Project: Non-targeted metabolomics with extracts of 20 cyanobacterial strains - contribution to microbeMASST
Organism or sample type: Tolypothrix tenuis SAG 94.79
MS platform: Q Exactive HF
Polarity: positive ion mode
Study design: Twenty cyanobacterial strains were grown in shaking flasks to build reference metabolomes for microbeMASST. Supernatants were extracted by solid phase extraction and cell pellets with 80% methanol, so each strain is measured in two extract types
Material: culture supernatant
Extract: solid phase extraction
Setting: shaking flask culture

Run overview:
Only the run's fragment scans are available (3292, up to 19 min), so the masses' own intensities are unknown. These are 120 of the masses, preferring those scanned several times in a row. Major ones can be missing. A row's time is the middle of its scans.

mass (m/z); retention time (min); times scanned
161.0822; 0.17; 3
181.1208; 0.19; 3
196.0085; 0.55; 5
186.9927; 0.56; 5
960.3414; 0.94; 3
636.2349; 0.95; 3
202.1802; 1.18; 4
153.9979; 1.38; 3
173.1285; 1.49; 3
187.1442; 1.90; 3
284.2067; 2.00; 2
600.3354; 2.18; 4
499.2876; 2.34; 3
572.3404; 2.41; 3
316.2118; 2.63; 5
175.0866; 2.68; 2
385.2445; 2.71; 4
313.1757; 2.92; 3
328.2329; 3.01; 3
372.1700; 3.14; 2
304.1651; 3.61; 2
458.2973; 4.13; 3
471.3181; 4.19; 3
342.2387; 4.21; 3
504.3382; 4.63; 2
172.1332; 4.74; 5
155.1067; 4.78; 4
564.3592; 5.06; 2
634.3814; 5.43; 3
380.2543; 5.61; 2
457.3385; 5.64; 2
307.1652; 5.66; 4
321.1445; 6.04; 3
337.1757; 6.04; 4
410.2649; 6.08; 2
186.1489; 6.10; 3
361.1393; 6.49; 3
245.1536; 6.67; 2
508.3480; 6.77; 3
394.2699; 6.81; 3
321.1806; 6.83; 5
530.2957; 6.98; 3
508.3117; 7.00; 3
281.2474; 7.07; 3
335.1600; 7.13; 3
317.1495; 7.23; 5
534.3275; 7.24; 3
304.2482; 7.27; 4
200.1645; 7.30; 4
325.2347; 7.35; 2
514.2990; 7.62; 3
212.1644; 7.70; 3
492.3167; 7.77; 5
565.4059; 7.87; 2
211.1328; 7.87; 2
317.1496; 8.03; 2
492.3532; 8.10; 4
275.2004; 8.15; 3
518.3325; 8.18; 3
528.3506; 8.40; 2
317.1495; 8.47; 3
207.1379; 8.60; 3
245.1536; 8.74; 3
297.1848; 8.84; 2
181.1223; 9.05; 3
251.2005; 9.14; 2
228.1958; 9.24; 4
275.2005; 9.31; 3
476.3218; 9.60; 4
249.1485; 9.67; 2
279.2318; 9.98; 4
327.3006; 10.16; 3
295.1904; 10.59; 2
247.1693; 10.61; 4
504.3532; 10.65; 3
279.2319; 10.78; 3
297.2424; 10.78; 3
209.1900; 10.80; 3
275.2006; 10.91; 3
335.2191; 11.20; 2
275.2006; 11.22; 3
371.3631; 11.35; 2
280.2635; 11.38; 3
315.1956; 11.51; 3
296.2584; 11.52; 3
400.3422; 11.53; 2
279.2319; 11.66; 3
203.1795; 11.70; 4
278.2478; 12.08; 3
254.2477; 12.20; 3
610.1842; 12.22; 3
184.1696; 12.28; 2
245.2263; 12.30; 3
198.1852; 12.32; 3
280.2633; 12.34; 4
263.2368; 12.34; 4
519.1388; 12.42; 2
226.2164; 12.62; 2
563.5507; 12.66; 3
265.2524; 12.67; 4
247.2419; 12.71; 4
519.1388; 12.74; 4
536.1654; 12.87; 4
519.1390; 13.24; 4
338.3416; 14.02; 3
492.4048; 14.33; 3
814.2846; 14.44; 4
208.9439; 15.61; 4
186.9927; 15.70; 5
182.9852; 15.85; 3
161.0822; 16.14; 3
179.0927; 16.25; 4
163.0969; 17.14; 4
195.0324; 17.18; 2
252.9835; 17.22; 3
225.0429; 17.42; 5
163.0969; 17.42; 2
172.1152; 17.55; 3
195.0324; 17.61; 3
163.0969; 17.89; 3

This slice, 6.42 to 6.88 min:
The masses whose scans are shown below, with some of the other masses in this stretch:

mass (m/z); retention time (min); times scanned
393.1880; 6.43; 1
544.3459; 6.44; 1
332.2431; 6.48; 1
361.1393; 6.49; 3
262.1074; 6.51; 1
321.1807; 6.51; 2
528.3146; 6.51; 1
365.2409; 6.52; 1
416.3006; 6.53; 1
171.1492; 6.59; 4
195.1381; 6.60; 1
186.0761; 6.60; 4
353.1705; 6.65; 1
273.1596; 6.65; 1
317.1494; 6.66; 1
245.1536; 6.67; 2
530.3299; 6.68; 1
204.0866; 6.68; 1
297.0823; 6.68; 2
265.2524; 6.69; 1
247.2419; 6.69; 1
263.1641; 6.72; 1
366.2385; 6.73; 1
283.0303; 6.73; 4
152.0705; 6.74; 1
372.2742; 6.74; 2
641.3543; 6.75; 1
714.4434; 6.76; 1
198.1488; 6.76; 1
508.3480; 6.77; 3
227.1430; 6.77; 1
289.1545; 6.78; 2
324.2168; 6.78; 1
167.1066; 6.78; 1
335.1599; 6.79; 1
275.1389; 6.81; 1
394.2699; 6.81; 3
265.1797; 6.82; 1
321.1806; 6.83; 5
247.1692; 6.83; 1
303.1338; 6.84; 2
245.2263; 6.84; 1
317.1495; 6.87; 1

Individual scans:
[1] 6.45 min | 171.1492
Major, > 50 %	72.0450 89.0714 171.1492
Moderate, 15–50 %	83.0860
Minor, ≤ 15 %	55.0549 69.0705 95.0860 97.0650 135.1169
Ion C9H19N2O+, likely [M+H]+ of C9H18N2O; structure open.
Assigned peaks:
  55.0549: C4H7+
  69.0705: C5H9+
  72.0450: C3H6NO+
  83.0860: C6H11+
  89.0714: C3H9N2O+
  95.0860: C7H11+
  97.0650: C6H9O+
  171.1492: C9H19N2O+ (precursor)
Ranked candidates for C9H18N2O [M+H]+:
  0.49 3-Cyclohexyl-1,1-dimethylurea, CN(C)C(=O)NC1CCCCC1
  0.51 not listed

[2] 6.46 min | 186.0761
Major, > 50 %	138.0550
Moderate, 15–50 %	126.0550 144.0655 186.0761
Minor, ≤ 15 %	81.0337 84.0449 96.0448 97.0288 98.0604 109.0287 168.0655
Composition C8H12NO4+; not identified further.
Assigned peaks:
  81.0337: C5H5O+
  84.0449: C4H6NO+
  96.0448: C5H6NO+
  97.0288: C5H5O2+
  98.0604: C5H8NO+
  109.0287: C6H5O2+
  126.0550: C6H8NO2+
  138.0550: C7H8NO2+
  144.0655: C6H10NO3+
  168.0655: C8H10NO3+
  186.0761: C8H12NO4+ (precursor)

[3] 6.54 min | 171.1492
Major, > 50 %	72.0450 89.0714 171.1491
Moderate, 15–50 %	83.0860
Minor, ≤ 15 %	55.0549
Ion C9H19N2O+, likely [M+H]+ of C9H18N2O; structure open.
Assigned peaks:
  55.0549: C4H7+
  72.0450: C3H6NO+
  83.0860: C6H11+
  89.0714: C3H9N2O+
  171.1491: C9H19N2O+ (precursor)
Ranked candidates for C9H18N2O [M+H]+:
  0.28 3-Cyclohexyl-1,1-dimethylurea, CN(C)C(=O)NC1CCCCC1
  0.72 not listed

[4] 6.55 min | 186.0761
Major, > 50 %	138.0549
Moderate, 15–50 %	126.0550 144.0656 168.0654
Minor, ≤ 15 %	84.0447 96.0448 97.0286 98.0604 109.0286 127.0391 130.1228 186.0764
Composition C8H12NO4+; not identified further. Class: Organooxygen compounds.
Assigned peaks:
  84.0447: C4H6NO+
  96.0448: C5H6NO+
  97.0286: C5H5O2+
  98.0604: C5H8NO+
  109.0286: C6H5O2+
  126.0550: C6H8NO2+
  127.0391: C6H7O3+
  138.0549: C7H8NO2+
  144.0656: C6H10NO3+
  168.0654: C8H10NO3+
  186.0764: C8H12NO4+ (precursor)

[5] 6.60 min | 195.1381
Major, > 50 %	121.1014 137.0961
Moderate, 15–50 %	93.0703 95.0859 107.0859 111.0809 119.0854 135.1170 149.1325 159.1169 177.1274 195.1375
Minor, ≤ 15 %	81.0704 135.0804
Composition C12H19O2+; not identified further.
Assigned peaks:
  81.0704: C6H9+
  93.0703: C7H9+
  95.0859: C7H11+
  107.0859: C8H11+
  111.0809: C7H11O+
  119.0854: C9H11+
  121.1014: C9H13+
  135.0804: C9H11O+
  135.1170: C10H15+
  137.0961: C9H13O+
  149.1325: C11H17+
  159.1169: C12H15+
  177.1274: C12H17O+
  195.1375: C12H19O2+ (precursor)

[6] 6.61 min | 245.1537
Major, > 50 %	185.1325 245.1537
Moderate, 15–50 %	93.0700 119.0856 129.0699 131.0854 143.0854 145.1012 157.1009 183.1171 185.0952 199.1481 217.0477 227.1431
Composition C16H21O2+; not identified further.
Assigned peaks:
  93.0700: C7H9+
  119.0856: C9H11+
  129.0699: C10H9+
  131.0854: C10H11+
  143.0854: C11H11+
  145.1012: C11H13+
  157.1009: C12H13+
  183.1171: C14H15+
  185.1325: C14H17+
  199.1481: C15H19+
  227.1431: C16H19O+
  245.1537: C16H21O2+ (precursor)

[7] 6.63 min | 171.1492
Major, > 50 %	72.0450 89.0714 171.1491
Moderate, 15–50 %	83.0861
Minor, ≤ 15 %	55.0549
Ion C9H19N2O+, likely [M+H]+ of C9H18N2O; structure open.
Assigned peaks:
  55.0549: C4H7+
  72.0450: C3H6NO+
  83.0861: C6H11+
  89.0714: C3H9N2O+
  171.1491: C9H19N2O+ (precursor)
Ranked candidates for C9H18N2O [M+H]+:
  0.28 3-Cyclohexyl-1,1-dimethylurea, CN(C)C(=O)NC1CCCCC1
  0.72 not listed

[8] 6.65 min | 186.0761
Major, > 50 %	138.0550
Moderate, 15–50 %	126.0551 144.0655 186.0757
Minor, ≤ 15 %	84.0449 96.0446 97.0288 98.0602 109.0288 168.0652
Composition C8H12NO4+; not identified further. Class: Organooxygen compounds.
Assigned peaks:
  84.0449: C4H6NO+
  96.0446: C5H6NO+
  97.0288: C5H5O2+
  98.0602: C5H8NO+
  109.0288: C6H5O2+
  126.0551: C6H8NO2+
  138.0550: C7H8NO2+
  144.0655: C6H10NO3+
  168.0652: C8H10NO3+
  186.0757: C8H12NO4+ (precursor)

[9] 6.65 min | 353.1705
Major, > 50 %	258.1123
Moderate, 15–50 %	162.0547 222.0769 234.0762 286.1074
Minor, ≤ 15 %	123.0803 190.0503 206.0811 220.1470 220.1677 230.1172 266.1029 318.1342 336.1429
Composition C17H25N2O6+; not identified further.
Assigned peaks:
  123.0803: C8H11O+
  162.0547: C9H8NO2+
  190.0503: C10H8NO3+
  206.0811: C11H12NO3+
  222.0769: C11H12NO4+
  230.1172: C14H16NO2+
  234.0762: C12H12NO4+
  258.1123: C15H16NO3+
  266.1029: C13H16NO5+
  286.1074: C16H16NO4+
  318.1342: C17H20NO5+

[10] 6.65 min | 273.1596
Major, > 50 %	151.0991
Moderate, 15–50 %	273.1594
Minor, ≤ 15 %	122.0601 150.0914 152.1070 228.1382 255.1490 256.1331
Ion C16H21N2O2+, likely [M+H]+ of C16H20N2O2; structure open.
Assigned peaks:
  122.0601: C7H8NO+
  150.0914: C9H12NO+
  151.0991: C9H13NO+•
  152.1070: C9H14NO+
  228.1382: C15H18NO+
  255.1490: C16H19N2O+
  256.1331: C16H18NO2+
  273.1594: C16H21N2O2+ (precursor)

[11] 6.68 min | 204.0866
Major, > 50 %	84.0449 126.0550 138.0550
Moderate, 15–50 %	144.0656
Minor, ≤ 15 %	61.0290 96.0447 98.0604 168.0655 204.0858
Composition C8H14NO5+; not identified further.
Assigned peaks:
  61.0290: C2H5O2+
  84.0449: C4H6NO+
  96.0447: C5H6NO+
  98.0604: C5H8NO+
  126.0550: C6H8NO2+
  138.0550: C7H8NO2+
  144.0656: C6H10NO3+
  168.0655: C8H10NO3+
  204.0858: C8H14NO5+ (precursor)

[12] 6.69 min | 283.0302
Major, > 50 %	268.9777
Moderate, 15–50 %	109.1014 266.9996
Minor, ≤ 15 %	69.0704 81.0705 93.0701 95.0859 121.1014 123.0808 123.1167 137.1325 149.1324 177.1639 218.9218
By mass alone: 81.0705 C6H9+, 69.0704 C5H9+.

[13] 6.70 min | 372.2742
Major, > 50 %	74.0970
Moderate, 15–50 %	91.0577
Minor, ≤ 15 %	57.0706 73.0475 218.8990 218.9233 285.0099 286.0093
Best ion formula, uncertain: C20H38NO5+.
Assigned peaks:
  57.0706: C4H9+
  74.0970: C4H12N+

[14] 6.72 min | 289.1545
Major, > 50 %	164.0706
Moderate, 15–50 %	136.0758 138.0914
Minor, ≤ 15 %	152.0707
Composition C16H21N2O3+; not identified further.
Assigned peaks:
  136.0758: C8H10NO+
  138.0914: C8H12NO+
  152.0707: C8H10NO2+
  164.0706: C9H10NO2+

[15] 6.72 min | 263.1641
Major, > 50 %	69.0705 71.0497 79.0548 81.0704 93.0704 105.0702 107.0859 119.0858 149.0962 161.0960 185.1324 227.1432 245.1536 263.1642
Composition C16H23O3+; not identified further.
Assigned peaks:
  69.0705: C5H9+
  71.0497: C4H7O+
  79.0548: C6H7+
  81.0704: C6H9+
  93.0704: C7H9+
  105.0702: C8H9+
  107.0859: C8H11+
  119.0858: C9H11+
  149.0962: C10H13O+
  161.0960: C11H13O+
  185.1324: C14H17+
  227.1432: C16H19O+
  245.1536: C16H21O2+
  263.1642: C16H23O3+ (precursor)

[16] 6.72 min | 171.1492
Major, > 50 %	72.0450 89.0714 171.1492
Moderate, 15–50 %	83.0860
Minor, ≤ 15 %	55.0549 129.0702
Ion C9H19N2O+, likely [M+H]+ of C9H18N2O; structure open.
Assigned peaks:
  55.0549: C4H7+
  72.0450: C3H6NO+
  83.0860: C6H11+
  89.0714: C3H9N2O+
  171.1492: C9H19N2O+ (precursor)
Ranked candidates for C9H18N2O [M+H]+:
  0.49 3-Cyclohexyl-1,1-dimethylurea, CN(C)C(=O)NC1CCCCC1
  0.51 not listed

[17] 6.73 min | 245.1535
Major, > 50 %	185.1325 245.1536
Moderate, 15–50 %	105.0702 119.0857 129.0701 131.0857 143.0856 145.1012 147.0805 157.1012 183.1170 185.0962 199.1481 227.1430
Composition C16H21O2+; not identified further.
Assigned peaks:
  105.0702: C8H9+
  119.0857: C9H11+
  129.0701: C10H9+
  131.0857: C10H11+
  143.0856: C11H11+
  145.1012: C11H13+
  147.0805: C10H11O+
  157.1012: C12H13+
  183.1170: C14H15+
  185.0962: C13H13O+
  185.1325: C14H17+
  199.1481: C15H19+
  227.1430: C16H19O+
  245.1536: C16H21O2+ (precursor)

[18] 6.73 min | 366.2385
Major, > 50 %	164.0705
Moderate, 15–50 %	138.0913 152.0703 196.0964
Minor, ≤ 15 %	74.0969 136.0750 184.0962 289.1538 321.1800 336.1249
Formula candidates: C19H32N3O4+, score 0.27. By mass alone: 138.0913 C8H12NO+, 74.0969 C4H12N+.

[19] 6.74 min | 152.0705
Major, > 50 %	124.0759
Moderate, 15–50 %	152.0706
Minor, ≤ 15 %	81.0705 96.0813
Composition C8H10NO2+; not identified further.
Assigned peaks:
  81.0705: C6H9+
  96.0813: C6H10N+
  124.0759: C7H10NO+
  152.0706: C8H10NO2+ (precursor)
Ranked candidates for C8H9NO2 [M+H]+:
  0.19 4,5,6,7-tetrahydroisoindole-1,3-dione, O=C1NC(=O)C2=C1CCCC2
  0.81 not listed

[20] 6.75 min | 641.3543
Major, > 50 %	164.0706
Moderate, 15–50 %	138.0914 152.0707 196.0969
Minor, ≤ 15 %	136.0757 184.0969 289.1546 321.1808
Formula candidates: C34H49N4O8+, score 0.19. By mass alone: 152.0707 C8H10NO2+, 138.0914 C8H12NO+, 136.0757 C8H10NO+.

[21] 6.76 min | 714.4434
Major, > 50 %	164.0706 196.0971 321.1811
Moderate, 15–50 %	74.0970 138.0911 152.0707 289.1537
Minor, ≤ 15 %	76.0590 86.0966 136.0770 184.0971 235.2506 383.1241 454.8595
By mass alone: 152.0707 C8H10NO2+, 86.0966 C5H12N+, 74.0970 C4H12N+.

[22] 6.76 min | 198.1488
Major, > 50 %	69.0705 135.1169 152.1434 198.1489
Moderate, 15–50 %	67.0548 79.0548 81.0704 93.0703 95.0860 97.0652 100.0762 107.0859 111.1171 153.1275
Composition C11H20NO2+; not identified further.
Assigned peaks:
  67.0548: C5H7+
  69.0705: C5H9+
  79.0548: C6H7+
  81.0704: C6H9+
  93.0703: C7H9+
  95.0860: C7H11+
  97.0652: C6H9O+
  100.0762: C5H10NO+
  107.0859: C8H11+
  111.1171: C8H15+
  135.1169: C10H15+
  152.1434: C10H18N+
  153.1275: C10H17O+
  198.1489: C11H20NO2+ (precursor)

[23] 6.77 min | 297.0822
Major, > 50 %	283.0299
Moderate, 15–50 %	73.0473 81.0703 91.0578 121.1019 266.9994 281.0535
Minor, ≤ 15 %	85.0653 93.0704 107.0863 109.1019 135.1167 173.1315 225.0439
Probably not a sample metabolite as such: iron adduct ion, FeC10H25O4S+.

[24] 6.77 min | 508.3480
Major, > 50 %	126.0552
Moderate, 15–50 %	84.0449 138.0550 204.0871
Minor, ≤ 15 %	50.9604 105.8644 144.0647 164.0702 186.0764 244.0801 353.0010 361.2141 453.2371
Formula candidates: C25H50NO9+, score 0.69. Under C25H50NO9+: fragment formulas: 204.0871 C8H14NO5+, 186.0764 C8H12NO4+, 164.0702 C9H10NO2+.

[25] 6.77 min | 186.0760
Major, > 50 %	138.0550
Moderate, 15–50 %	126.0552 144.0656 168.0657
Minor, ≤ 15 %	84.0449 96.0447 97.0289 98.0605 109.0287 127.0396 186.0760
Composition C8H12NO4+; not identified further. Class: Organooxygen compounds.
Assigned peaks:
  84.0449: C4H6NO+
  96.0447: C5H6NO+
  97.0289: C5H5O2+
  98.0605: C5H8NO+
  109.0287: C6H5O2+
  126.0552: C6H8NO2+
  127.0396: C6H7O3+
  138.0550: C7H8NO2+
  144.0656: C6H10NO3+
  168.0657: C8H10NO3+
  186.0760: C8H12NO4+ (precursor)

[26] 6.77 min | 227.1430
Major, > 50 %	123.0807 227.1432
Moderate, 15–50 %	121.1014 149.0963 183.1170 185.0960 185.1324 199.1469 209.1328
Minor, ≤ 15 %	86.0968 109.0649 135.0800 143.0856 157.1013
Level 4: C16H19O+.
Assigned peaks:
  109.0649: C7H9O+
  121.1014: C9H13+
  123.0807: C8H11O+
  135.0800: C9H11O+
  143.0856: C11H11+
  149.0963: C10H13O+
  157.1013: C12H13+
  183.1170: C14H15+
  185.0960: C13H13O+
  185.1324: C14H17+
  209.1328: C16H17+
  227.1432: C16H19O+ (precursor)

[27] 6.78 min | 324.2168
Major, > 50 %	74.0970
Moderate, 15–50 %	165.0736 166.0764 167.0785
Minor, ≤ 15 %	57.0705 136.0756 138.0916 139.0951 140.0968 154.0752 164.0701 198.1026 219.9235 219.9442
Best ion formula, uncertain: C18H30NO4+.
Assigned peaks:
  57.0705: C4H9+
  74.0970: C4H12N+
  136.0756: C8H10NO+
  138.0916: C8H12NO+
  164.0701: C9H10NO2+

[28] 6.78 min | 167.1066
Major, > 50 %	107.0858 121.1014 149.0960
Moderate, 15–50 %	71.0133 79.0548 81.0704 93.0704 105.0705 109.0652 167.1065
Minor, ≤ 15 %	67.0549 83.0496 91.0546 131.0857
Composition C10H15O2+; not identified further.
Assigned peaks:
  67.0549: C5H7+
  71.0133: C3H3O2+
  79.0548: C6H7+
  81.0704: C6H9+
  83.0496: C5H7O+
  91.0546: C7H7+
  93.0704: C7H9+
  105.0705: C8H9+
  107.0858: C8H11+
  109.0652: C7H9O+
  121.1014: C9H13+
  131.0857: C10H11+
  149.0960: C10H13O+
  167.1065: C10H15O2+ (precursor)

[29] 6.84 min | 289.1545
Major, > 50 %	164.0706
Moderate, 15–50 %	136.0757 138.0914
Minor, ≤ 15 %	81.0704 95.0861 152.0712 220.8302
Composition C16H21N2O3+; not identified further.
Assigned peaks:
  81.0704: C6H9+
  95.0861: C7H11+
  136.0757: C8H10NO+
  138.0914: C8H12NO+
  152.0712: C8H10NO2+
  164.0706: C9H10NO2+

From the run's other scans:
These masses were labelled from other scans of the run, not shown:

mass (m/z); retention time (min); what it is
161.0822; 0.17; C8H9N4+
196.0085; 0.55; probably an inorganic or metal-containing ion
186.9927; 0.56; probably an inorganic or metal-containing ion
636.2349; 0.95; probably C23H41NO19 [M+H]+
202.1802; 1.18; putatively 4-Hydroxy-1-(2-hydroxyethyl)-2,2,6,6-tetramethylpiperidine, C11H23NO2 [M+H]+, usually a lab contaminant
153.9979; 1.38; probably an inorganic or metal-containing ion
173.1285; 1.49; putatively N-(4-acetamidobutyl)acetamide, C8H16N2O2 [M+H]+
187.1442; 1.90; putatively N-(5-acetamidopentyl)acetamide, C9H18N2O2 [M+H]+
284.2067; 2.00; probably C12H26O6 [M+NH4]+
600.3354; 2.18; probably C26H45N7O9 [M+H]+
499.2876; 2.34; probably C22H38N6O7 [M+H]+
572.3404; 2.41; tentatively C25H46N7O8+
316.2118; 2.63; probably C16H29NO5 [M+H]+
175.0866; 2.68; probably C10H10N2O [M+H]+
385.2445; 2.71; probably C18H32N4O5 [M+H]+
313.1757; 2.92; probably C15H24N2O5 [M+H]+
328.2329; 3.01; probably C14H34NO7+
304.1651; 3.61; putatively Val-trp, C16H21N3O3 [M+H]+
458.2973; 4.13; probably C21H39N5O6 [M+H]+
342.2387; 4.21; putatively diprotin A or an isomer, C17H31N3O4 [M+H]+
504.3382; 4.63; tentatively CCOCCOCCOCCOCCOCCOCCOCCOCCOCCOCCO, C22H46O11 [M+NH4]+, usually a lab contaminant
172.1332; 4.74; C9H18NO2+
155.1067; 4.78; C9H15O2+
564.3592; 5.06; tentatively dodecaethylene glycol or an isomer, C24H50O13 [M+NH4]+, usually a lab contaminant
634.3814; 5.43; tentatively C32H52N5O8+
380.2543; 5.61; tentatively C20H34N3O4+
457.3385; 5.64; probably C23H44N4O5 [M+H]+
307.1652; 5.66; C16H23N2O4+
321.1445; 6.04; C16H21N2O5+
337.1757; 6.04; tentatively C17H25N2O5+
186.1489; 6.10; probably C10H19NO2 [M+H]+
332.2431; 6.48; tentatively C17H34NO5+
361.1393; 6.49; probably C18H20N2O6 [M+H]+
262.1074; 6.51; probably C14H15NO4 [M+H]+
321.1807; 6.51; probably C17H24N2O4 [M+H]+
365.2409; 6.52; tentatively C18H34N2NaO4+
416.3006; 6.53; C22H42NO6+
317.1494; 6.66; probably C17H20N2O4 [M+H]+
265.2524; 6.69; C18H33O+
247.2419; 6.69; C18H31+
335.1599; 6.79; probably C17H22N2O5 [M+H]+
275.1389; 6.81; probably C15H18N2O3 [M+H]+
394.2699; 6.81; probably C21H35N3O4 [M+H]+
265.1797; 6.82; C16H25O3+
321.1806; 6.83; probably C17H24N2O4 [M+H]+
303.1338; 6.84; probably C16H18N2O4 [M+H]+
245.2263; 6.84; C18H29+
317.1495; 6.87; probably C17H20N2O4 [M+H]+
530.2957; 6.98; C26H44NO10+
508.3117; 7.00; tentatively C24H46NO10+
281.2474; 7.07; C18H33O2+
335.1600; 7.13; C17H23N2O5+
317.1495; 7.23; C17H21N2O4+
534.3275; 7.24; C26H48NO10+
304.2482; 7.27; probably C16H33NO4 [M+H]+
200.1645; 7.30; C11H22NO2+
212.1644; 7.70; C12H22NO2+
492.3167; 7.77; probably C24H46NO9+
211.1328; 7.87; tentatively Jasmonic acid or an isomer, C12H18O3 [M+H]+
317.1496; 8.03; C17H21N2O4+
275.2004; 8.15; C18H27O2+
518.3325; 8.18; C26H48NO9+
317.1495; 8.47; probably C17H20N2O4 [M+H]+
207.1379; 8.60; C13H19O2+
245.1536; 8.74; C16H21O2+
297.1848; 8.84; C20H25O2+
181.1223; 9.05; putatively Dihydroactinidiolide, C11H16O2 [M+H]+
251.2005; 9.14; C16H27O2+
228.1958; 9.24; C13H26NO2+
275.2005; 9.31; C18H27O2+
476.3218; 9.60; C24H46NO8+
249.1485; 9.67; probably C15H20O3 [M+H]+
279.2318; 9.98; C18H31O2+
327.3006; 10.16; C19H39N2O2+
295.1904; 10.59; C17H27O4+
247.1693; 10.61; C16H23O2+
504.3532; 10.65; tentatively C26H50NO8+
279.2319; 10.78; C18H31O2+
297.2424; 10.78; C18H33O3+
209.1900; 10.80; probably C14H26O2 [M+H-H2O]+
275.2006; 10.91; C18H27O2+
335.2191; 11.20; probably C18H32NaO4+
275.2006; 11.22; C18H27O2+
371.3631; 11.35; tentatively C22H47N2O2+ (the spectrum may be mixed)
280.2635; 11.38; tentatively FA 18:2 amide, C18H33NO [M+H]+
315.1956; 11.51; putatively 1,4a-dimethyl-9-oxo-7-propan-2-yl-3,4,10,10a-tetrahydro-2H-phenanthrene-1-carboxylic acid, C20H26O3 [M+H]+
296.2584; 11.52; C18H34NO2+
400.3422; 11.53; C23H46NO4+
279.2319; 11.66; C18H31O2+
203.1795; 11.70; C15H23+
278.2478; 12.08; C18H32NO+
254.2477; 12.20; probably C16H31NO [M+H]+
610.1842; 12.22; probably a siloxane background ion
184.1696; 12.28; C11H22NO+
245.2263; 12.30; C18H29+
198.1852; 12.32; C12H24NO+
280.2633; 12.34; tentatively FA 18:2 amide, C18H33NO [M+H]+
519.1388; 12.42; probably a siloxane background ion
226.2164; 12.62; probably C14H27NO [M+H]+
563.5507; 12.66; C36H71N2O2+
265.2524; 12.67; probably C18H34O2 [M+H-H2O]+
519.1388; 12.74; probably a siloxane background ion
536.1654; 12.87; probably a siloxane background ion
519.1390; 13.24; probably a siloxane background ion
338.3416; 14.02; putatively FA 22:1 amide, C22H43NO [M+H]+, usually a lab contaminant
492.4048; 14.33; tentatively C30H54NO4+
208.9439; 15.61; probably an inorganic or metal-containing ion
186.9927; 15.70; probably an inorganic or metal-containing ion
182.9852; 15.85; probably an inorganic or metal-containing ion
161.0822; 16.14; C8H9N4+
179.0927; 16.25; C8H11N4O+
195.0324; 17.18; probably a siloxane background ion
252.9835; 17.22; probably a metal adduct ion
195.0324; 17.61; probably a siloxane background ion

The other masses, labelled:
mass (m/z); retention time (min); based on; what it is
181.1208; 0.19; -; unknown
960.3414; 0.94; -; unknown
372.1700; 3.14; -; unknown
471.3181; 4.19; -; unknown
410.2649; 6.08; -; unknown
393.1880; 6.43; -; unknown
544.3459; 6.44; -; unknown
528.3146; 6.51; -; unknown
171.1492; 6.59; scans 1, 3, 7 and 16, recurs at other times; probably C9H18N2O [M+H]+ (perhaps background, or a peak's tail)
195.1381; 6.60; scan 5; C12H19O2+
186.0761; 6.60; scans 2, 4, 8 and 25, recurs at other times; C8H12NO4+ (perhaps background, or a peak's tail)
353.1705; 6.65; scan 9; C17H25N2O6+
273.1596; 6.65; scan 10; probably C16H20N2O2 [M+H]+
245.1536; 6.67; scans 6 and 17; C16H21O2+
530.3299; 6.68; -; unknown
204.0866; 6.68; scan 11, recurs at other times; C8H14NO5+ (perhaps background, or a peak's tail)
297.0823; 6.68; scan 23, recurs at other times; probably an iron adduct ion (perhaps background, or a peak's tail)
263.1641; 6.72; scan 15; C16H23O3+
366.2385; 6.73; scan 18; unknown
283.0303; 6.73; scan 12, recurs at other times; unknown (perhaps background, or a peak's tail)
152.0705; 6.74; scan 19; C8H10NO2+
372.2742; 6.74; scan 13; tentatively C20H38NO5+
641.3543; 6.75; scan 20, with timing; probably [2M+H]+ of the molecule that gives 321.1806 (C17H24N2O4)
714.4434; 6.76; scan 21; unknown
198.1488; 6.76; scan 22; C11H20NO2+
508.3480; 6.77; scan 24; unknown
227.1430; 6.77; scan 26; C16H19O+
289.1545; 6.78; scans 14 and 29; C16H21N2O3+
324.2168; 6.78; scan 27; tentatively C18H30NO4+
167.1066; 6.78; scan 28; C10H15O2+
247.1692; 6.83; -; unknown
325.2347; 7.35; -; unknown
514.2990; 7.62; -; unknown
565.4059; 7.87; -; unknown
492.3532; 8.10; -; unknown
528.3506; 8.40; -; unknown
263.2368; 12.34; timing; probably [M+H-NH3]+ of the molecule that gives 280.2633 (tentatively FA 18:2 amide)
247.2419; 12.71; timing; probably [M+H-2H2O]+ of the molecule that gives 265.2524 (C18H34O2)
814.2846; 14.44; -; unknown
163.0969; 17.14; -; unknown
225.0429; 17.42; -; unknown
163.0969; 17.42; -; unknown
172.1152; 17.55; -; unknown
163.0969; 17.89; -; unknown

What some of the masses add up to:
- At 6.83 min, 2 masses probably come from one molecule, C17H24N2O4: 321.1806 [M+H]+ and 641.3543 [2M+H]+.
- At 12.34 min, 2 masses probably come from one molecule, tentatively FA 18:2 amide (C18H33NO): 280.2633 [M+H]+ and 263.2368 [M+H-NH3]+.
- At 12.67 min, 2 masses probably come from one molecule, C18H34O2: 265.2524 [M+H-H2O]+ and 247.2419 [M+H-2H2O]+.